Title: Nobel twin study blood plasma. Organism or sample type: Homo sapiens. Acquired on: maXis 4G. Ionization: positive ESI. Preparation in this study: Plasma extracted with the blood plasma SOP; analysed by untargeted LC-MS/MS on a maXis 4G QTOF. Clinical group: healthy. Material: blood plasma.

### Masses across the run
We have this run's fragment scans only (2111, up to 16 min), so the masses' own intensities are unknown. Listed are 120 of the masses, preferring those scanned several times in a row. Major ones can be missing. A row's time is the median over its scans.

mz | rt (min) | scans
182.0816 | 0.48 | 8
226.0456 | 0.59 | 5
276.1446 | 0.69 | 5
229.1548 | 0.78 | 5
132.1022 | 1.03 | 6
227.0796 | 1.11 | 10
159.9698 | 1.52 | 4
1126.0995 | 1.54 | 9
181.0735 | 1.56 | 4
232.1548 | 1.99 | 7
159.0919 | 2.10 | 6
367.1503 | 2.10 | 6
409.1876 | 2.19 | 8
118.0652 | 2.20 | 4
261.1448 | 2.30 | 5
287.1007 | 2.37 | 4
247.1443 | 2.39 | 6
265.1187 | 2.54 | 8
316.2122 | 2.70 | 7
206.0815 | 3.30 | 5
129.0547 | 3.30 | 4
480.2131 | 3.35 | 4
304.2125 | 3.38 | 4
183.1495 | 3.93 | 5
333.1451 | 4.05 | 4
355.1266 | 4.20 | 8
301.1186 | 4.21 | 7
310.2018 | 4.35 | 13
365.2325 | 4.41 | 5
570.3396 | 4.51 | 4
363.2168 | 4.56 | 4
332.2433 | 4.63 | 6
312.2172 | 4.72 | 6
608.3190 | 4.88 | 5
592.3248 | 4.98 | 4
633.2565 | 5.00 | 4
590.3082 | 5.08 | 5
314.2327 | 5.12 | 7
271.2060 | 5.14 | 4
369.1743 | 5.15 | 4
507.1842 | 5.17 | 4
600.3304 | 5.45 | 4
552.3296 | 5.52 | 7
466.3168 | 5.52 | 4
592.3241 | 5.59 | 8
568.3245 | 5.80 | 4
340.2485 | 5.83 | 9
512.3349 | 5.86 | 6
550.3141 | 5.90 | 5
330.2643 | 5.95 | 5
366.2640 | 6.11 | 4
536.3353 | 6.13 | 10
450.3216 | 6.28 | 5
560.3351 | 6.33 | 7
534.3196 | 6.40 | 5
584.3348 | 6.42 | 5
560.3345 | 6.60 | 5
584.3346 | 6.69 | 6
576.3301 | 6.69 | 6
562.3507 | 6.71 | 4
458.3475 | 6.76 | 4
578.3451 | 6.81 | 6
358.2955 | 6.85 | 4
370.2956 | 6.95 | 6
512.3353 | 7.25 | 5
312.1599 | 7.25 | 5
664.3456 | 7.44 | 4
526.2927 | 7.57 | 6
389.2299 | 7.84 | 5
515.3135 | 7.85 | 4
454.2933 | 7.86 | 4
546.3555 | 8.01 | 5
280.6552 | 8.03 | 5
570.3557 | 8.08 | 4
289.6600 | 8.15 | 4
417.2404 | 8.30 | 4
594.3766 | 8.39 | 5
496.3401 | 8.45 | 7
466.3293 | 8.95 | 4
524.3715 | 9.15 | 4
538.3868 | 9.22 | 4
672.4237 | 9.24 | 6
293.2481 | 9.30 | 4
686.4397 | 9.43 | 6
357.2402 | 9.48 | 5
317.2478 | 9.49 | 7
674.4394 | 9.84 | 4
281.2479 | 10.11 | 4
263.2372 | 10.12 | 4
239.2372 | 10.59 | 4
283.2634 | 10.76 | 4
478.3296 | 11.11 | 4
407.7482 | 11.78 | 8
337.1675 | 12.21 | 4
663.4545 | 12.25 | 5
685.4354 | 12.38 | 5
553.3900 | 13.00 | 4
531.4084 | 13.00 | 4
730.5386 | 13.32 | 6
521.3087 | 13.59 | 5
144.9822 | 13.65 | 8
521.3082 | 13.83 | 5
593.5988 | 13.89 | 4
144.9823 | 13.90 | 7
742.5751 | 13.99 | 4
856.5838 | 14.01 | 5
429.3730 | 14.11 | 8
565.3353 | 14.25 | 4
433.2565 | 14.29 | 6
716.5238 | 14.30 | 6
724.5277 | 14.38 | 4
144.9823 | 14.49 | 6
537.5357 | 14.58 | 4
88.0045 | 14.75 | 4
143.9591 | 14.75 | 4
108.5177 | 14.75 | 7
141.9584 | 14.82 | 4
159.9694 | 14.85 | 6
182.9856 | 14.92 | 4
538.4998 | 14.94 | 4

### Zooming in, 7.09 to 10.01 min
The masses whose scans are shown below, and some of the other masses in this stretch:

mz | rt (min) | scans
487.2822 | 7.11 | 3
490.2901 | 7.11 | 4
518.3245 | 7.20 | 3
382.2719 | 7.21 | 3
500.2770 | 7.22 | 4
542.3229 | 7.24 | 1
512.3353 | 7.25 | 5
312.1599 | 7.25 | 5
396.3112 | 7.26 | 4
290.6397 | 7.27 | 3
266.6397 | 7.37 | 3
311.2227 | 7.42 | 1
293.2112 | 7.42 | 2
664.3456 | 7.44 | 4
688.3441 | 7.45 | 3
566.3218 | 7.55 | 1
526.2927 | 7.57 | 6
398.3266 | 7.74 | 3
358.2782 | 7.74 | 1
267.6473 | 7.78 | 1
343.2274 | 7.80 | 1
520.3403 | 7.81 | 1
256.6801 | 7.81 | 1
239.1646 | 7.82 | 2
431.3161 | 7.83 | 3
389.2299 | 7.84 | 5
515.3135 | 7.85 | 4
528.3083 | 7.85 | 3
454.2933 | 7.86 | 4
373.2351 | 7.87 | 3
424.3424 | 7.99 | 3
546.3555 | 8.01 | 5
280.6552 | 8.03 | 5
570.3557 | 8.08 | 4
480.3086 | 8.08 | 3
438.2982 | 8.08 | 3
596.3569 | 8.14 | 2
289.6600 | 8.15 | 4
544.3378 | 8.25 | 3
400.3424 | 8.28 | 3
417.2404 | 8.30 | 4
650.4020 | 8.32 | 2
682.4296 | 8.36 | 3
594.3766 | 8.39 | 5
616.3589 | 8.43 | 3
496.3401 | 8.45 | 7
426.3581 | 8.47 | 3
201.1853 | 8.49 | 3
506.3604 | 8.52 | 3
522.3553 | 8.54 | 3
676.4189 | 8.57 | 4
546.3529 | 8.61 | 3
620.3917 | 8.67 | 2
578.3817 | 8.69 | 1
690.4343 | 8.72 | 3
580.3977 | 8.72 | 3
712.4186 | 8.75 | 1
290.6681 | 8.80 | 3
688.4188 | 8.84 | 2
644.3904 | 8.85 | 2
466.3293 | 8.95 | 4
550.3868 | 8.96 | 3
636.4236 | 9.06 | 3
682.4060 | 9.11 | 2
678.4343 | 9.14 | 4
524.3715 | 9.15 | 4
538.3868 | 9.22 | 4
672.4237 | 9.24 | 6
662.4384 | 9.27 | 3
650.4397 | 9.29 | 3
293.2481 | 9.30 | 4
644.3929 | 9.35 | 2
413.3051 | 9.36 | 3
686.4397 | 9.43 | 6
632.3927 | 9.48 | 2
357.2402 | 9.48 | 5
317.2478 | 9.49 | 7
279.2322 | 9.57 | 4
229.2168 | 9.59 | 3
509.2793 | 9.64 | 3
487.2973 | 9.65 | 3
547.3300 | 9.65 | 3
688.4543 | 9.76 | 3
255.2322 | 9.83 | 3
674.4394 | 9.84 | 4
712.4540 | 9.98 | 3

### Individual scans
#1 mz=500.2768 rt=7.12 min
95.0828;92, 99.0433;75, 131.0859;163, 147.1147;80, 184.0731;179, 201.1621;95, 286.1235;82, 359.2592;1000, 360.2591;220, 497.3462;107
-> Tentative composition C25H43NO7P+. Confidence 0.84. Likely class: Glycerophospholipids.
Peak formulas, by exact mass:
  359.2592 = C23H35O3+
  131.0859 = C10H11+
  99.0433 = C5H7O2+

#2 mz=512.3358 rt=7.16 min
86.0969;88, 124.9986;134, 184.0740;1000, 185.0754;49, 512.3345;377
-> Tentatively the lipid LPC 16:0;O (C24H50NO8P, [M+H]+). This scan alone may not settle the call. Confidence 0.78.
Peak formulas, by exact mass:
  512.3345 = C24H51NO8P+ precursor
  86.0969 = C5H12N+

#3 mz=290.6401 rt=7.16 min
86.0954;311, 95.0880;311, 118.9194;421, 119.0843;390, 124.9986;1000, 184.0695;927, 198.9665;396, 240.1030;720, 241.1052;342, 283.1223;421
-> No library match. No formula scored well.

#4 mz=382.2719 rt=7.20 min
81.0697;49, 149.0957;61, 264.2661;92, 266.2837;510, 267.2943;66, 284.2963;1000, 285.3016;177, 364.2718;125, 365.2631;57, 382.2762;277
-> Ion formula C18H41NO5P+; adduct and structure open.

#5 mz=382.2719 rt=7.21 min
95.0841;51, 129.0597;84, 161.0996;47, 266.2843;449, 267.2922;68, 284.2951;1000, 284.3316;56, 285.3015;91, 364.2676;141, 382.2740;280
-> Tentatively the lipid SPBP 18:0;O2 (C18H40NO5P, [M+H]+). This scan alone may not settle the call. Confidence 0.52.
Peak formulas, by exact mass:
  382.2740 = C18H41NO5P+ precursor
  284.2951 = C18H38NO+

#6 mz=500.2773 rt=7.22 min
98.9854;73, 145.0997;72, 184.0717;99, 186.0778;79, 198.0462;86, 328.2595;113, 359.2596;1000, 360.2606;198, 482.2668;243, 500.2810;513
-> The ion is best explained as C25H43NO7P+.
Peak formulas, by exact mass:
  500.2810 = C25H43NO7P+ precursor
  482.2668 = C25H41NO6P+

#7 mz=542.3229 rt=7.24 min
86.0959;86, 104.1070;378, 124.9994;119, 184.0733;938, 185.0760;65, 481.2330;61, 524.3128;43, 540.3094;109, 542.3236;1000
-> Fragments are those of a lysophosphatidylcholine. Mass fits LPC 20:5, C28H48NO7P, as [M+H]+.
Peak formulas, by exact mass:
  542.3236 = C28H49NO7P+ precursor
  524.3128 = C28H47NO6P+
  124.9994 = C2H6O4P+
  104.1070 = C5H14NO+
  86.0959 = C5H12N+

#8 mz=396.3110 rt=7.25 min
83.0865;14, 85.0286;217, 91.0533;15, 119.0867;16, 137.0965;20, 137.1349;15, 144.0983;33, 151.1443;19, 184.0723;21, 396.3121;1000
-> Ion formula C23H42NO4+; adduct and structure open. Confidence 0.91. Likely class: Fatty Acyls.
Peak formulas, by exact mass:
  396.3121 = C23H42NO4+ precursor
  137.0965 = C9H13O+
  91.0533 = C7H7+
  85.0286 = C4H5O2+
  83.0865 = C6H11+

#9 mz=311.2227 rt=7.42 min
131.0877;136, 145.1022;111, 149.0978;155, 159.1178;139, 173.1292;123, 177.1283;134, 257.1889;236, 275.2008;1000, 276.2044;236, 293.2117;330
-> Ion formula C18H31O4+; adduct and structure open. Confidence 0.97.
Peak formulas, by exact mass:
  293.2117 = C18H29O3+
  275.2008 = C18H27O2+
  257.1889 = C18H25O+
  177.1283 = C12H17O+

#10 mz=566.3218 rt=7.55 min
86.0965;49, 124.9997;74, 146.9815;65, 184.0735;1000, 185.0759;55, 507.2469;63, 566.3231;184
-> Ion formula C28H50NNaO7P+; adduct and structure open. Confidence 1.00. Likely class: Glycerophospholipids.
Peak formulas, by exact mass:
  566.3231 = C28H50NNaO7P+ precursor
  507.2469 = C25H41NaO7P+
  146.9815 = C2H5NaO4P+
  86.0965 = C5H12N+

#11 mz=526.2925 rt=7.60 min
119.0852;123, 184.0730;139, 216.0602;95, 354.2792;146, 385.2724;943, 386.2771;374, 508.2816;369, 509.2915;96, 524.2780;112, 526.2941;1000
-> Ion formula C27H45NO7P+; adduct and structure open. Confidence 0.98.
Peak formulas, by exact mass:
  526.2941 = C27H45NO7P+ precursor
  509.2915 = C27H44NO6P+•
  508.2816 = C27H43NO6P+
  385.2724 = C25H37O3+
  354.2792 = C24H36NO+
  119.0852 = C9H11+

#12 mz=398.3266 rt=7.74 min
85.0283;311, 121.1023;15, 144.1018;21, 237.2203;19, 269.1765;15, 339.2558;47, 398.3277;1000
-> Ion formula C23H44NO4+; adduct and structure open. This scan alone may not settle the call. Confidence 0.96.
Peak formulas, by exact mass:
  398.3277 = C23H44NO4+ precursor
  237.2203 = C16H29O+
  144.1018 = C7H14NO2+
  85.0283 = C4H5O2+

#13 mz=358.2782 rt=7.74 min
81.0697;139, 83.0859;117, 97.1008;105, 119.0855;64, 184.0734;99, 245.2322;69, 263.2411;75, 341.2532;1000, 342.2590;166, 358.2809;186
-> Tentative composition C20H40NO2S+. This scan alone may not settle the call.

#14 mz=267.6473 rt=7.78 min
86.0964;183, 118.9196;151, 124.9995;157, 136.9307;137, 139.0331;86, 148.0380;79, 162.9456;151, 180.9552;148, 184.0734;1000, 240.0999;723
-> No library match. No formula scored well.

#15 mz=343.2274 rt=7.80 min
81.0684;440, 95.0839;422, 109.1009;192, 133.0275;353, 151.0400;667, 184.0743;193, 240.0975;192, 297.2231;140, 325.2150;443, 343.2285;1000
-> Ion formula C22H31O3+; adduct and structure open.

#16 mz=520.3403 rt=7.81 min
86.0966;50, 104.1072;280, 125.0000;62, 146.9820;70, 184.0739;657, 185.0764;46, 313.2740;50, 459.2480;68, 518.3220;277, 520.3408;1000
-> Tentatively the lipid LPC 18:2 (C26H50NO7P, [M+H]+). Confidence 0.54.
Peak formulas, by exact mass:
  520.3408 = C26H51NO7P+ precursor
  313.2740 = C19H37O3+
  125.0000 = C2H6O4P+
  104.1072 = C5H14NO+
  86.0966 = C5H12N+

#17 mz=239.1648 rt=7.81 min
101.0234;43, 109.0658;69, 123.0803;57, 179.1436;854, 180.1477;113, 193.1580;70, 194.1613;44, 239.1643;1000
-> Tentative composition C14H23O3+. Confidence 0.79.
Peak formulas, by exact mass:
  239.1643 = C14H23O3+ precursor
  193.1580 = C13H21O+
  179.1436 = C12H19O+
  123.0803 = C8H11O+
  101.0234 = C4H5O3+

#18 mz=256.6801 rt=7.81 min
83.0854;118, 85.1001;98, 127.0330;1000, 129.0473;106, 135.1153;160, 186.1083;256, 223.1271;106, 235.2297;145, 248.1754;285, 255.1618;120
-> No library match. No formula scored well.

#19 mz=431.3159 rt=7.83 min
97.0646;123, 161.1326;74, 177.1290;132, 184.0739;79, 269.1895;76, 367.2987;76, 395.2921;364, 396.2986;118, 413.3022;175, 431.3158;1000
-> Ion formula C27H43O4+; adduct and structure open. This scan alone may not settle the call.

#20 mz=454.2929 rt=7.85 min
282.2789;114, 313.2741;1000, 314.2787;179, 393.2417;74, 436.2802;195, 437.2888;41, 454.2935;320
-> LPE 16:0, C21H44NO7P, [M+H]+; lysophosphatidylethanolamine by its class-specific fragments. Branching and the place of the chain on the backbone are not determined.
Peak formulas, by exact mass:
  454.2935 = C21H45NO7P+ precursor
  313.2741 = C19H37O3+
  282.2789 = C18H36NO+

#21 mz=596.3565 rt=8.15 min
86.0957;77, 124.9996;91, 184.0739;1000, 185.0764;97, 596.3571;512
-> Likely the lipid PC 20:1;O2 (C28H54NO10P, [M+H]+). Confidence 0.76.
Peak formulas, by exact mass:
  596.3571 = C28H55NO10P+ precursor
  124.9996 = C2H6O4P+
  86.0957 = C5H12N+

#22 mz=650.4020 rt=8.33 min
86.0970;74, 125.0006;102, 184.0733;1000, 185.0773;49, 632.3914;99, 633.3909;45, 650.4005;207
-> [M]+ of PC 24:2;O2, C32H61NO10P. Confidence 0.91.
Peak formulas, by exact mass:
  650.4005 = C32H61NO10P+ precursor
  632.3914 = C32H59NO9P+
  125.0006 = C2H6O4P+
  86.0970 = C5H12N+

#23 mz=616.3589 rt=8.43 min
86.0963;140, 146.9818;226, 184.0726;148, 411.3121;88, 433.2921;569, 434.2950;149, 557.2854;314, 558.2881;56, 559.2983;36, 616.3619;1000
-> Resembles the [M+Na]+ spectrum of PC 21:1;O2 (m/z 632.3534); the precursor differs by -O. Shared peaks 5, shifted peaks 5. So [M+Na]+ of C29H56NO9P. The link is tentative.
Peak formulas, by exact mass:
  616.3619 = C29H56NNaO9P+ precursor
  557.2854 = C26H47NaO9P+
  433.2921 = C24H42NaO5+
  146.9818 = C2H5NaO4P+
  86.0963 = C5H12N+

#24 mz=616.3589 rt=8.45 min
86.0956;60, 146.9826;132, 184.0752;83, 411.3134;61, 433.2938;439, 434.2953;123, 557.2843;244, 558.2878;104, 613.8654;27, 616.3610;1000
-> [M+Na]+ of PC 21:1;O, C29H56NO9P. Confidence 0.93.
Peak formulas, by exact mass:
  616.3610 = C29H56NNaO9P+ precursor
  557.2843 = C26H47NaO9P+
  146.9826 = C2H5NaO4P+
  86.0956 = C5H12N+

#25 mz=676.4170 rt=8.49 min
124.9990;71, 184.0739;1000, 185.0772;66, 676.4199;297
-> Likely the lipid PC 26:3;O2 (C34H62NO10P, [M+H]+). Confidence 0.87.
Peak formulas, by exact mass:
  676.4199 = C34H63NO10P+ precursor
  124.9990 = C2H6O4P+

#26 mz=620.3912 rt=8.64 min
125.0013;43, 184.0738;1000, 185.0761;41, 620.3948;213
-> Tentative composition C29H60NNaO9P+. Another ion of the same compound would help confirm this. Confidence 0.59.

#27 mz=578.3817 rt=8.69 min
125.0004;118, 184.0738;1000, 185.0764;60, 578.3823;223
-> Ion C29H57NO8P+, likely [M+H]+ of C29H56NO8P; structure open. Confidence 0.81. Likely class: Glycerophospholipids.
Peak formulas, by exact mass:
  578.3823 = C29H57NO8P+ precursor
  125.0004 = C2H6O4P+

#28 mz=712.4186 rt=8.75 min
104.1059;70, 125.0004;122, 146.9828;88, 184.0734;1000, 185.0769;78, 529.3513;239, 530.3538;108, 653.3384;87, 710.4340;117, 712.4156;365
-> Tentatively the lipid PS 31:5 (C37H62NO10P, [M+H]+). Confidence 0.58.
Peak formulas, by exact mass:
  712.4156 = C37H63NO10P+ precursor
  125.0004 = C2H6O4P+

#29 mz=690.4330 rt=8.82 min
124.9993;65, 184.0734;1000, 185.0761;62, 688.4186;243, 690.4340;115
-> Tentatively the lipid PS 29:2 (C35H64NO10P, [M+H]+). Confidence 0.55.
Peak formulas, by exact mass:
  690.4340 = C35H65NO10P+ precursor
  124.9993 = C2H6O4P+

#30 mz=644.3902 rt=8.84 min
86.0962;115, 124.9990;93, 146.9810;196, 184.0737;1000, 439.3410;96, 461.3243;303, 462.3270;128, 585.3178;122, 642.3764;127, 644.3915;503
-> Tentative composition C31H60NNaO9P+. Confidence 0.74.
Peak formulas, by exact mass:
  644.3915 = C31H60NNaO9P+ precursor
  585.3178 = C28H51NaO9P+
  439.3410 = C26H47O5+
  146.9810 = C2H5NaO4P+
  86.0962 = C5H12N+

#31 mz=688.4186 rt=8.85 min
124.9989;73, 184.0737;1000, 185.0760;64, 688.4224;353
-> Ion C35H63NO10P+, likely [M+H]+ of C35H62NO10P; structure open. Confidence 0.85.
Peak formulas, by exact mass:
  688.4224 = C35H63NO10P+ precursor
  124.9989 = C2H6O4P+

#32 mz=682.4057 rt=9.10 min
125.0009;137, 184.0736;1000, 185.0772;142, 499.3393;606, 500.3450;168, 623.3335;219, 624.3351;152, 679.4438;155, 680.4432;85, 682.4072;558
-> Tentative composition C34H62NNaO9P+. Confidence 0.88.
Peak formulas, by exact mass:
  682.4072 = C34H62NNaO9P+ precursor
  623.3335 = C31H53NaO9P+

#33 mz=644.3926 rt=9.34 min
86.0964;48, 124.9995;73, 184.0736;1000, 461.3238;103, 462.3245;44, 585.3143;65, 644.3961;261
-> Tentative composition C31H60NNaO9P+. Confidence 0.74.
Peak formulas, by exact mass:
  644.3961 = C31H60NNaO9P+ precursor
  585.3143 = C28H51NaO9P+
  461.3238 = C26H46NaO5+
  86.0964 = C5H12N+

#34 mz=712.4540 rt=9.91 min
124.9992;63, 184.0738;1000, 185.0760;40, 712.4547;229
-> Tentative composition C38H67NO9P+. Confidence 0.58.
Peak formulas, by exact mass:
  124.9992 = C2H6O4P+

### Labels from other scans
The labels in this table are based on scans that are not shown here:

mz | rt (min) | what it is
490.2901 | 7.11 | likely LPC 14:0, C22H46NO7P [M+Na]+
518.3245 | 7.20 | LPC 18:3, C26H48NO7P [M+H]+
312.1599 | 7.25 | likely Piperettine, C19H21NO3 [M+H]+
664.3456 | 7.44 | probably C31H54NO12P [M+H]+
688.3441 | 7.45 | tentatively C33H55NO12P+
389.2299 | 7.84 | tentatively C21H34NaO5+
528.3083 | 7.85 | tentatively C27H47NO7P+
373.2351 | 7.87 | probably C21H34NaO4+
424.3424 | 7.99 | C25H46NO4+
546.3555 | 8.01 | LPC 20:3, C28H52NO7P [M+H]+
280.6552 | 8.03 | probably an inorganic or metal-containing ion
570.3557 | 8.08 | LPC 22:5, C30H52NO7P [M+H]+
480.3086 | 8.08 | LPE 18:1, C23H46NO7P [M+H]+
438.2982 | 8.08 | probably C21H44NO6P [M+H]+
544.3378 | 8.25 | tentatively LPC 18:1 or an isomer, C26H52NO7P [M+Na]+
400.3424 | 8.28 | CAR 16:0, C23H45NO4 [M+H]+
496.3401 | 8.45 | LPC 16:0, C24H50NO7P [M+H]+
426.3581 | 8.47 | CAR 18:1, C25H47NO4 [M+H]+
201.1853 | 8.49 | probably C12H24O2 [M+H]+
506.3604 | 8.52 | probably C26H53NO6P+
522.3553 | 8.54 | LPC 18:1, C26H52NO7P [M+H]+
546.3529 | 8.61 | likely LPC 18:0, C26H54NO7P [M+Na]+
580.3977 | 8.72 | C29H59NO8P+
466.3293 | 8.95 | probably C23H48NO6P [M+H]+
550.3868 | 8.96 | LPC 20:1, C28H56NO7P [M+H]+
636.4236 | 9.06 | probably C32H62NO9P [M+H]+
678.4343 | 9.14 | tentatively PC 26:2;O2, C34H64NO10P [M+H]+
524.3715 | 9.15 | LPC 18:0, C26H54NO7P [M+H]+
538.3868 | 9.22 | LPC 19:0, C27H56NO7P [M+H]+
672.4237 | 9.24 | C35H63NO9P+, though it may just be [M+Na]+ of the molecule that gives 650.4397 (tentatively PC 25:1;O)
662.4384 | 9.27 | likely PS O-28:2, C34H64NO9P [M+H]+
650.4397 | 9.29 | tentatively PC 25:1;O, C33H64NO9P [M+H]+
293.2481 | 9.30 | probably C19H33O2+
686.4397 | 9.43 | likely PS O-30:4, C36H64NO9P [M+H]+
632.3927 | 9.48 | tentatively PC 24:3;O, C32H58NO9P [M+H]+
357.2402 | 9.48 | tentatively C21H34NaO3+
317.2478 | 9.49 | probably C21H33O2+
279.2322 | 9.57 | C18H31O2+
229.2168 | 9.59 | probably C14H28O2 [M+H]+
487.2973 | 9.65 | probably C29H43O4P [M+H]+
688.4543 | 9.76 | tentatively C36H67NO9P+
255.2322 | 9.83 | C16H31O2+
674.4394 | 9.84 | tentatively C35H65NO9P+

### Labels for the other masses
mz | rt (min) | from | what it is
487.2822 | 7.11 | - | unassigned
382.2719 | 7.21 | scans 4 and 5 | tentatively SPBP 18:0;O2, C18H40NO5P [M+H]+
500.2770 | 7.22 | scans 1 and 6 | tentatively C25H43NO7P+
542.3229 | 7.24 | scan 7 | LPC 20:5, C28H48NO7P [M+H]+
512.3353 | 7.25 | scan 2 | tentatively LPC 16:0;O, C24H50NO8P [M+H]+
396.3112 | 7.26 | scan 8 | C23H42NO4+
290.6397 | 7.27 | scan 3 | unassigned
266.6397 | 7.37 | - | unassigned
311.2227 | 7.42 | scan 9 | C18H31O4+
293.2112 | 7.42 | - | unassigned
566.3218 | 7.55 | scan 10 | C28H50NNaO7P+
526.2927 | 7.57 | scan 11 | C27H45NO7P+
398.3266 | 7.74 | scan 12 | probably C23H44NO4+
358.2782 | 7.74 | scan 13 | tentatively C20H40NO2S+
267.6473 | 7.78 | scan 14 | unassigned
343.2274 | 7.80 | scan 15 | probably C22H31O3+
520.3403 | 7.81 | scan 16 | tentatively LPC 18:2, C26H50NO7P [M+H]+
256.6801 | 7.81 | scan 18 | unassigned
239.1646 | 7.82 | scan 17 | tentatively C14H23O3+
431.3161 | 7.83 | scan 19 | probably C27H43O4+
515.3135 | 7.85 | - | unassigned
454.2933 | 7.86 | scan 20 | LPE 16:0, C21H44NO7P [M+H]+
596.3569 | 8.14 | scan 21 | likely PC 20:1;O2, C28H54NO10P [M+H]+
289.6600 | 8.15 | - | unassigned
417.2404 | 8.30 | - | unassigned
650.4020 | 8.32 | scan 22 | PC 24:2;O2, C32H61NO10P [M]+
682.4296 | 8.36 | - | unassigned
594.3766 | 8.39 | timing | probably [M+H]+ of the molecule that gives 616.3589 (PC 21:1;O)
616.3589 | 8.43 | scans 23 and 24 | PC 21:1;O, C29H56NO9P [M+Na]+
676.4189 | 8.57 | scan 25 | likely PC 26:3;O2, C34H62NO10P [M+H]+
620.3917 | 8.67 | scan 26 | tentatively C29H60NNaO9P+
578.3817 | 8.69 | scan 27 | probably C29H56NO8P [M+H]+
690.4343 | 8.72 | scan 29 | tentatively PS 29:2, C35H64NO10P [M+H]+
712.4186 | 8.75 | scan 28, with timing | tentatively PS 31:5, C37H62NO10P [M+H]+, though it may just be [M+Na]+ of the molecule that gives 690.4343 (tentatively PS 29:2)
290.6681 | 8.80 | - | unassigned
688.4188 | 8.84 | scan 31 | probably C35H62NO10P [M+H]+
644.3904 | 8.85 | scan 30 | tentatively C31H60NNaO9P+
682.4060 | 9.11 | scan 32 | tentatively C34H62NNaO9P+
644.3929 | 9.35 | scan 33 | tentatively C31H60NNaO9P+
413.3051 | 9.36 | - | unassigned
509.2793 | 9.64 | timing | probably [M+Na]+ of the molecule that gives 487.2973 (C29H43O4P)
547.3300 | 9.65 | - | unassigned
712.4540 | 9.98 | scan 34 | tentatively C38H67NO9P+

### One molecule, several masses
- At 8.43 min, 2 masses probably come from one molecule, PC 21:1;O (C29H56NO9P): 616.3589 [M+Na]+ and 594.3766 [M+H]+.
- At 9.65 min, 2 masses probably come from one molecule, C29H43O4P: 487.2973 [M+H]+ and 509.2793 [M+Na]+.